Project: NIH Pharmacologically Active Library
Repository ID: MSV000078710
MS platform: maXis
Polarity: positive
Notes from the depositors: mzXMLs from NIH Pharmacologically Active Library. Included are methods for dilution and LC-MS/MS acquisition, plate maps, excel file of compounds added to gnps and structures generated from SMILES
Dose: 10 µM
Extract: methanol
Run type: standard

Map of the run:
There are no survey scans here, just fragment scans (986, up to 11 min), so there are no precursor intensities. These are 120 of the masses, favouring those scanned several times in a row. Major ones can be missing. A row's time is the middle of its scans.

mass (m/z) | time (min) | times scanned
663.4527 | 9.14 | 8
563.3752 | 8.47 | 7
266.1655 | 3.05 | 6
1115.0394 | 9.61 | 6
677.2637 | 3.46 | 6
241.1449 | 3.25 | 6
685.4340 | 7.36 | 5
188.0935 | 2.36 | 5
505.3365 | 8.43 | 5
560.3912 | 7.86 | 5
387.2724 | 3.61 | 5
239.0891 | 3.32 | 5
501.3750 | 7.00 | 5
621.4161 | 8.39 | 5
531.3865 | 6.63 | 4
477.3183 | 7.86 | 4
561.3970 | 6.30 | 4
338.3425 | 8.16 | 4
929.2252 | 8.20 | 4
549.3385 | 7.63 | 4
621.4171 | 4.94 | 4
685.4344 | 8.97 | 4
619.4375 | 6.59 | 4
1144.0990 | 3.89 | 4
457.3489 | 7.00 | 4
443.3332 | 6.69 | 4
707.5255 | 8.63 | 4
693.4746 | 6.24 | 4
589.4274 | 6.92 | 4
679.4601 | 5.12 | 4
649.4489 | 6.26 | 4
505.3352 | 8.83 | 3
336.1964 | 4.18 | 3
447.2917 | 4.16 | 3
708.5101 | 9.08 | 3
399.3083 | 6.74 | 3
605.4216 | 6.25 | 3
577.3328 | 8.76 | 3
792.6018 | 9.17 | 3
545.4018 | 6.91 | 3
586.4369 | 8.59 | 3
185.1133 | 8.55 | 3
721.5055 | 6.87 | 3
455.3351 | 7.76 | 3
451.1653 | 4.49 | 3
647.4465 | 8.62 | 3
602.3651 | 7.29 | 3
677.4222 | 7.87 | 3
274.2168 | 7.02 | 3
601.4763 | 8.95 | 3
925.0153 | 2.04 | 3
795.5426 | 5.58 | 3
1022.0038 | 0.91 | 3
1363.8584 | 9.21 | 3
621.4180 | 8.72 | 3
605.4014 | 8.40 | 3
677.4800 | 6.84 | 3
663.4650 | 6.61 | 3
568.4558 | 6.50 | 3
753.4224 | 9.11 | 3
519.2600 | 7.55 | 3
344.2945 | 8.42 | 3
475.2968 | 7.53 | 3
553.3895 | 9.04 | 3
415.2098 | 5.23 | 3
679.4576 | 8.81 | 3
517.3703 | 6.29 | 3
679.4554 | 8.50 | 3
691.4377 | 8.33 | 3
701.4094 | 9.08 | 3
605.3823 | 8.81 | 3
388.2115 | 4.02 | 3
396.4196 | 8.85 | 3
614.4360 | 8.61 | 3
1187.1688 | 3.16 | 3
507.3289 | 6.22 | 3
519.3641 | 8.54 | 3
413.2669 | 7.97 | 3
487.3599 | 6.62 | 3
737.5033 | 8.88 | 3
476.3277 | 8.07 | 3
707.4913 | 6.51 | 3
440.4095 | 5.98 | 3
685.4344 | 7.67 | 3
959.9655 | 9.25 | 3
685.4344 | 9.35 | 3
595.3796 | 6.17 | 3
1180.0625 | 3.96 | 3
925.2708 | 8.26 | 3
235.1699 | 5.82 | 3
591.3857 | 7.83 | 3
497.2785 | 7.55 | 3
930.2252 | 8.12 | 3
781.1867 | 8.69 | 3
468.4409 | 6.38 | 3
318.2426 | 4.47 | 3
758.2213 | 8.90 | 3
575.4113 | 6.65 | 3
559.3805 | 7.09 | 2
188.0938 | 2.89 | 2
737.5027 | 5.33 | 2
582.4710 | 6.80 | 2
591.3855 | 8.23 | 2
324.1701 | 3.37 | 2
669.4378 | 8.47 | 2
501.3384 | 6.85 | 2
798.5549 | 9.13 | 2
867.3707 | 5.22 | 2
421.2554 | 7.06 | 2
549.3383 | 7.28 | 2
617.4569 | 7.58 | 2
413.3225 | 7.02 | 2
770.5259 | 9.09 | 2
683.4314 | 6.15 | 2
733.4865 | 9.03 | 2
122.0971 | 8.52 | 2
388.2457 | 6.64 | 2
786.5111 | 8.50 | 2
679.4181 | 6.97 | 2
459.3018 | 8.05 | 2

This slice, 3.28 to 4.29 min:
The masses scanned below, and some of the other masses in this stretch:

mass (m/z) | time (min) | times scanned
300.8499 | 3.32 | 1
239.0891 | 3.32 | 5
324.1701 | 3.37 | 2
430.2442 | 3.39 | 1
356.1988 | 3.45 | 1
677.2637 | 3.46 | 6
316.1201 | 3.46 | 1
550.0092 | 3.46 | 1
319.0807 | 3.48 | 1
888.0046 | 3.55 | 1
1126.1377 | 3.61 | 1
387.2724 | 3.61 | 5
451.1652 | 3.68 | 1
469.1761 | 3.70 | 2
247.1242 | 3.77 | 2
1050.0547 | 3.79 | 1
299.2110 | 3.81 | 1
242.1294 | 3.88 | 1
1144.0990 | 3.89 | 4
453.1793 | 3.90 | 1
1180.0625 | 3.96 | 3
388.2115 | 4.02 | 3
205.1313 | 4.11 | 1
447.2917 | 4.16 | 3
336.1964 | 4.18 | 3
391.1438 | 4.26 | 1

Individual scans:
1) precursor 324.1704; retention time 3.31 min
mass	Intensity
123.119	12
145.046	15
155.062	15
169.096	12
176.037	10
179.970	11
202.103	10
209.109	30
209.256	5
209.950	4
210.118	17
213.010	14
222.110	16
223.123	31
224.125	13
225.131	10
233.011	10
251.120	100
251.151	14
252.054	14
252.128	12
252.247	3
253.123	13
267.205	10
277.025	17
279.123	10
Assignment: Tentative composition C19H22N3O2+.

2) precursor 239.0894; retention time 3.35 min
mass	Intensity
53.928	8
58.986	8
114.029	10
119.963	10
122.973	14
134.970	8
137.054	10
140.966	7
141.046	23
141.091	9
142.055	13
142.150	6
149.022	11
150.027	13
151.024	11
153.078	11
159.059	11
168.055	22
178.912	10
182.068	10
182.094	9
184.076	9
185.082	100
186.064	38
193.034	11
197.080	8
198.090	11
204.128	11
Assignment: Tentative composition C12H15O5+. This scan alone may not settle the call. Some main peaks are unassigned, so the spectrum may be mixed.

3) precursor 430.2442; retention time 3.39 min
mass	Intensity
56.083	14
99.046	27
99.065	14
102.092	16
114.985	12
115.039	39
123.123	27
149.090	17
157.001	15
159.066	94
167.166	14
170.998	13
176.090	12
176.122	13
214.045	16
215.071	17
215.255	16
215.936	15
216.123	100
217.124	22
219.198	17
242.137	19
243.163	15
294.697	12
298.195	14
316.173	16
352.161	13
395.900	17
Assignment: Likely COC(=O)CCC(=O)OCCN1C(C)(C)CC(OC(=O)CCC(=O)OC)CC1(C)C (C21H35NO8, [M+H]+). This scan alone may not settle the call. Confidence 0.72.
Assigned peaks: 316.173 C15H26NO6+; 242.137 C12H20NO4+; 216.123 C10H18NO4+; 215.071 C13H11O3+; 176.090 C7H14NO4+; 159.066 C7H11O4+; 115.039 C5H7O3+; 102.092 C5H12NO+
Ranked candidates for C21H35NO8 [M+H]+: COC(=O)CCC(=O)OCCN1C(C)(C)CC(OC(=O)CCC(=O)OC)CC1(C)C (0.72); something else (0.28)

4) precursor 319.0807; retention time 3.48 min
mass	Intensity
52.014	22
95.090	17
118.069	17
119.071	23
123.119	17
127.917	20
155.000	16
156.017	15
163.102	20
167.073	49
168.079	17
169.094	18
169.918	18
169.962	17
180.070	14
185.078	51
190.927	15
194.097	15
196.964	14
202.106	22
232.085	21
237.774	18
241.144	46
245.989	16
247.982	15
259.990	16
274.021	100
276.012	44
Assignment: Tentatively Brompheniramine, CN(C)CCC(c1ccc(Br)cc1)c1ccccn1 (C16H19BrN2, [M+H]+). Some main peaks are unassigned, so the spectrum may be mixed.

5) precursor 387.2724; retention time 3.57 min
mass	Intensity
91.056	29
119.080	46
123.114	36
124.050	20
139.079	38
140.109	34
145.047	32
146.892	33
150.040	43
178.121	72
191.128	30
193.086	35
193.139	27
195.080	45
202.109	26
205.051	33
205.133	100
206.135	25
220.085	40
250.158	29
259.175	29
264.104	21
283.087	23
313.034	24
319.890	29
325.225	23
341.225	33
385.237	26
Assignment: Tentative composition C20H36N4NaO2+. This scan alone may not settle the call. Confidence 0.87.
Assigned peaks: 325.225 C19H30N2NaO+ (loss of CH6N2O); 259.175 C14H24N2NaO+; 195.080 C14H11O+; 145.047 C5H6N4Na+; 124.050 C5H6N3O+; 119.080 C4H11N2O2+

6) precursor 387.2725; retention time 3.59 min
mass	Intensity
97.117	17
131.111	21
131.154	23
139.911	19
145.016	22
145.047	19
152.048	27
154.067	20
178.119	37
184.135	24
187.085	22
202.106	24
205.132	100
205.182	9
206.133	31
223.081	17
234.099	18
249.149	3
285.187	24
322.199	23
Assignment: Tentative composition C20H36N4NaO2+. This scan alone may not settle the call. Confidence 0.73.
Assigned peaks: 178.119 C9H17NNaO+; 145.047 C5H6N4Na+; 131.154 C7H19N2+

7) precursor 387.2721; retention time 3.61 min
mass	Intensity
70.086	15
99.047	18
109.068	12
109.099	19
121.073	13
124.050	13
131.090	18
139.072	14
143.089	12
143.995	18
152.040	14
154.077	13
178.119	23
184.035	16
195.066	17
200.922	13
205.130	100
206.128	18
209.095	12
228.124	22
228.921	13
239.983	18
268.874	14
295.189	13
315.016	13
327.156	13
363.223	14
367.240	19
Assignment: Tentative composition C20H36N4NaO2+. This scan alone may not settle the call. Confidence 0.70.
Assigned peaks: 206.128 C11H16N3O+; 205.130 C10H18N2NaO+; 178.119 C9H17NNaO+; 139.072 C6H12NaO2+; 124.050 C5H6N3O+

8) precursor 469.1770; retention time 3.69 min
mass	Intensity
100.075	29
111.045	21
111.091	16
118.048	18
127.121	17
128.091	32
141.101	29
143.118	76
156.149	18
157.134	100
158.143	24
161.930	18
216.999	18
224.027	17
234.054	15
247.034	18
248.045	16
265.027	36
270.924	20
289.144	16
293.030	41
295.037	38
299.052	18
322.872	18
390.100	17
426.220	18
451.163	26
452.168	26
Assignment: Tentative composition C23H28F3N2O3S+. Confidence 0.58.
Assigned peaks: 451.163 C23H26F3N2O2S+ (loss of H2O); 299.052 C14H13F2O3S+; 157.134 C8H17N2O+; 143.118 C7H15N2O+; 141.101 C7H13N2O+; 127.121 C7H15N2+; 118.048 C4H8NO3+; 111.091 C6H11N2+; 100.075 C5H10NO+
Ranked candidates for C23H27F3N2O3S [M+H]+: OCCN1CCN(CCC(O)C2(O)c3ccccc3Sc3ccc(C(F)(F)F)cc32)CC1 (in silico) (0.08); OCCN1CCN(CC(O)C(O)C2c3ccccc3Sc3ccc(C(F)(F)F)cc32)CC1 (in silico) (0.04); something else (0.88)

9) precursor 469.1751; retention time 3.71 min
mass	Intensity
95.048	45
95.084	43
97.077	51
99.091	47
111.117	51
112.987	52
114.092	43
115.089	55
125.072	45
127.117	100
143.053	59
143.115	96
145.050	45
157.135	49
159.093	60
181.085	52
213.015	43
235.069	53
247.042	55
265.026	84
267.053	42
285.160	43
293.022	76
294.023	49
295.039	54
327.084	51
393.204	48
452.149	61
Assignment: Tentative composition C22H30N4NaO2S2+. Another ion of the same compound would help confirm this. Confidence 0.69.
Assigned peaks: 393.204 C21H30N4NaS+ (loss of CO2S); 265.026 C14H10NaO2S+; 235.069 C7H15N4OS2+; 157.135 C8H17N2O+; 125.072 C6H9N2O+; 114.092 C6H12NO+; 111.117 C8H15+; 99.091 C5H11N2+; 97.077 C5H9N2+

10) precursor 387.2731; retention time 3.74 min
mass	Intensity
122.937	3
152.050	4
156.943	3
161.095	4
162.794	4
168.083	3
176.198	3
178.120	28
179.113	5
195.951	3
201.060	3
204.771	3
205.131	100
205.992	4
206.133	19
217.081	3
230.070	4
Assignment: The ion is C20H36N4NaO2+. Confidence 0.98.
Assigned peaks: 179.113 C8H16N2NaO+

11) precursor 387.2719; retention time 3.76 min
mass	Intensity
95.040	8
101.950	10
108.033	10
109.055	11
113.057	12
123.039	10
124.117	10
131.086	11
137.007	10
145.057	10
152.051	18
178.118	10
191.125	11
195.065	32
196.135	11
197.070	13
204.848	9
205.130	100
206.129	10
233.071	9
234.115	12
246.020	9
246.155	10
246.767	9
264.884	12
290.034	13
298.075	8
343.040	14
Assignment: The ion is C20H36N4NaO2+. This scan alone may not settle the call. Confidence 0.96.
Assigned peaks: 246.155 C12H21N3NaO+; 206.129 C11H16N3O+; 205.130 C10H18N2NaO+; 196.135 C11H18NO2+; 191.125 C8H16N4Na+; 152.051 C11H6N+; 131.086 C10H11+; 113.057 C4H10NaO2+

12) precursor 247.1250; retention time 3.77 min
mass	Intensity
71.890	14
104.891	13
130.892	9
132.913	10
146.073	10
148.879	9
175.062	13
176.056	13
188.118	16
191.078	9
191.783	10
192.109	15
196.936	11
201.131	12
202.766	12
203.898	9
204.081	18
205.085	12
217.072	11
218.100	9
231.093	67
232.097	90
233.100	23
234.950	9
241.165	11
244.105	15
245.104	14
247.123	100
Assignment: The ion is C17H15N2+.

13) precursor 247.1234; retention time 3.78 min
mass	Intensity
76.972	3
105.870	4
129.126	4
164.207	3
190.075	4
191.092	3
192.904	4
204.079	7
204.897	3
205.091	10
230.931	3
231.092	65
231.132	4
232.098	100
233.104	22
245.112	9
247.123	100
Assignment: Tentative composition C17H15N2+. This scan alone may not settle the call. Confidence 0.80.
Assigned peaks: 247.123 C17H15N2+ precursor; 231.092 C16H11N2+ (loss of CH4); 204.079 C15H10N+ (loss of C2H5N)
Ranked candidates for C17H14N2 [M+H]+: Ellipticine, Cc1c2ccncc2c(C)c2c1[nH]c1ccccc12 (0.05); Olivacine, Cc1nccc2c(C)c3[nH]c4ccccc4c3cc12 (0.03); 5,11-dimethyl-10H-pyrido[3,4-b]carbazole, Cc1c2cnccc2c(C)c2c1[nH]c1ccccc12 (0.03); something else (0.89)

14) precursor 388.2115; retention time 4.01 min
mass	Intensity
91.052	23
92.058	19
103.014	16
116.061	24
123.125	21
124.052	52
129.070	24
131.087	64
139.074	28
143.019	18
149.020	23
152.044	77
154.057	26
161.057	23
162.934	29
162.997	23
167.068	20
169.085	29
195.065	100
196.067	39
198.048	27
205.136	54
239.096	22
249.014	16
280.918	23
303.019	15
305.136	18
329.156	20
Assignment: Tentatively Trimebutine, CCC(COC(=O)c1cc(OC)c(OC)c(OC)c1)(c1ccccc1)N(C)C (C22H29NO5, [M+H]+). Some main peaks are unassigned, so the spectrum may be mixed.

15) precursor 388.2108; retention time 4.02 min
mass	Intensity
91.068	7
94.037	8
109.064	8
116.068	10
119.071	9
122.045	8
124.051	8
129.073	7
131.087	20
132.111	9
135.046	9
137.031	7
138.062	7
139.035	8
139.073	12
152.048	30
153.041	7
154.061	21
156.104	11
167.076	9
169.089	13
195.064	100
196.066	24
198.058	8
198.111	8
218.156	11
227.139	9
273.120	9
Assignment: Tentatively Trimebutine, CCC(COC(=O)c1cc(OC)c(OC)c(OC)c1)(c1ccccc1)N(C)C (C22H29NO5, [M+H]+). Confidence 0.58. Likely class: Benzene and substituted derivatives.
Assigned peaks: 218.156 C14H20NO+; 198.111 C10H16NO3+; 195.064 C10H11O4+; 152.048 C11H6N+; 131.087 C10H11+; 122.045 C3H8NO4+; 119.071 C5H11O3+; 109.064 C7H9O+
Ranked candidates for C22H29NO5 [M+H]+: Trimebutine, CCC(COC(=O)c1cc(OC)c(OC)c(OC)c1)(c1ccccc1)N(C)C (0.58); N-(4-hexoxyphenyl)-3,4,5-trimethoxybenzamide, CCCCCCOc1ccc(NC(=O)c2cc(OC)c(OC)c(OC)c2)cc1 (0.11); N-(3-hexoxyphenyl)-3,4,5-trimethoxybenzamide, CCCCCCOc1cccc(NC(=O)c2cc(OC)c(OC)c(OC)c2)c1 (0.05); something else (0.26)

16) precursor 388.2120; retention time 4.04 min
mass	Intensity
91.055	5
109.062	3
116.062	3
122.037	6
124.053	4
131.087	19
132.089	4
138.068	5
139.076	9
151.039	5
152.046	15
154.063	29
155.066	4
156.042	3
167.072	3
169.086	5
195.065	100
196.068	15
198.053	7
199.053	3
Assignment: The ion is C22H30NO5+. Confidence 1.00. Likely class: Benzene and substituted derivatives.
Assigned peaks: 198.053 C12H8NO2+; 195.065 C10H11O4+; 169.086 C9H13O3+; 151.039 C8H7O3+; 139.076 C8H11O2+; 131.087 C10H11+; 91.055 C7H7+

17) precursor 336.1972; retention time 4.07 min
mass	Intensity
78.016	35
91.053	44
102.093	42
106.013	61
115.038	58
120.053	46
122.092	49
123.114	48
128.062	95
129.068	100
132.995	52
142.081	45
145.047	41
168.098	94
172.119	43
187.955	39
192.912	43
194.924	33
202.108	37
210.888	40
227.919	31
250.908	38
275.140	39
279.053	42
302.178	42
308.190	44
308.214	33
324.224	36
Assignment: Tentative composition C22H26NO2+. This scan alone may not settle the call. Some main peaks are unassigned, so the spectrum may be mixed.

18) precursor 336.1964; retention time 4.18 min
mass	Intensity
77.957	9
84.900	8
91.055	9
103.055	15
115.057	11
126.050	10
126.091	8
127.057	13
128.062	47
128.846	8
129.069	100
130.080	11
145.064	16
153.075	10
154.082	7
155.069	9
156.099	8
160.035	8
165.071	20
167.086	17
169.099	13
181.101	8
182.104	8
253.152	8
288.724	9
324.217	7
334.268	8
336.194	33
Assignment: The ion is C22H26NO2+. Confidence 0.96. Likely class: Benzene and substituted derivatives.
Assigned peaks: 336.194 C22H26NO2+ precursor; 181.101 C14H13+; 167.086 C13H11+; 165.071 C13H9+; 145.064 C10H9O+; 129.069 C10H9+; 126.091 C7H12NO+; 103.055 C8H7+; 91.055 C7H7+

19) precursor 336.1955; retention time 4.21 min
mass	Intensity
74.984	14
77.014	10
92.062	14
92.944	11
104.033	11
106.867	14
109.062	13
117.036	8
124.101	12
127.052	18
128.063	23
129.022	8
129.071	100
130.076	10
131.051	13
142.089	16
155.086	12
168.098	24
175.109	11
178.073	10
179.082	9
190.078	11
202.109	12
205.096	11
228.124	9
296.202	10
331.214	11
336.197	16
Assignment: Tentative composition C22H26NO2+. Some main peaks are unassigned, so the spectrum may be mixed.

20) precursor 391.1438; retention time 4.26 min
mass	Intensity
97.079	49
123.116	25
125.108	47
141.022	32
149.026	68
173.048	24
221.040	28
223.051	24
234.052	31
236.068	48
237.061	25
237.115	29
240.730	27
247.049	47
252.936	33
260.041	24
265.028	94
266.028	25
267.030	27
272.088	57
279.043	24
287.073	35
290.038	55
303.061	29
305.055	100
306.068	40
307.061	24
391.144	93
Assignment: Likely formula C21H21F3N2S ([M+H]+, ion C21H22F3N2S+). Confidence 0.75.
Assigned peaks: 391.144 C21H22F3N2S+ precursor; 279.043 C15H10F3S+; 272.088 C16H15FNS+; 265.028 C14H8F3S+; 234.052 C13H7F3N+; 223.051 C8H10F3N2S+; 221.040 C15H9S+; 125.108 C7H13N2+; 123.116 C9H15+
Ranked candidates for C21H21F3N2S [M+H]+: FC(F)(F)c1ccc2c(c1)C(=CCCN1CCNCC1)c1ccccc1S2 (0.38); something else (0.62)

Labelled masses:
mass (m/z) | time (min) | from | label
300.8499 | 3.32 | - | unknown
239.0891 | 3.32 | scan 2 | tentatively C12H15O5+ (the spectrum may be mixed)
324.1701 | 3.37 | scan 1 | tentatively C19H22N3O2+
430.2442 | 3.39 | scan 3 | likely COC(=O)CCC(=O)OCCN1C(C)(C)CC(OC(=O)CCC(=O)OC)CC1(C)C, C21H35NO8 [M+H]+, usually a lab contaminant
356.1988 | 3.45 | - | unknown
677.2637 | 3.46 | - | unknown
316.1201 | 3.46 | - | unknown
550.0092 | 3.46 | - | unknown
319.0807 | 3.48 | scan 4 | tentatively Brompheniramine, C16H19BrN2 [M+H]+ (the spectrum may be mixed)
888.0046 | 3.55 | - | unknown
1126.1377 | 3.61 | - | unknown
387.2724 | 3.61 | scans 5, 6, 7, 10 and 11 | tentatively C20H36N4NaO2+
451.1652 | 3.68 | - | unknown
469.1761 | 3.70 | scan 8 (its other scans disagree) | tentatively C23H28F3N2O3S+
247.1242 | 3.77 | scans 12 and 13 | probably C17H15N2+
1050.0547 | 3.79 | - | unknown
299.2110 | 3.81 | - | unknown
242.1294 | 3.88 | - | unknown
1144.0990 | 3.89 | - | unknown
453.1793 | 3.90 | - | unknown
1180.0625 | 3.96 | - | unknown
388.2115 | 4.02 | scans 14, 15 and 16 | tentatively Trimebutine, C22H29NO5 [M+H]+ (the spectrum may be mixed)
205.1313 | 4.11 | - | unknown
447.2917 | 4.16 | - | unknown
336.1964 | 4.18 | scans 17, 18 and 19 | tentatively C22H26NO2+ (the spectrum may be mixed)
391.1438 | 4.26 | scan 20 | probably C21H21F3N2S [M+H]+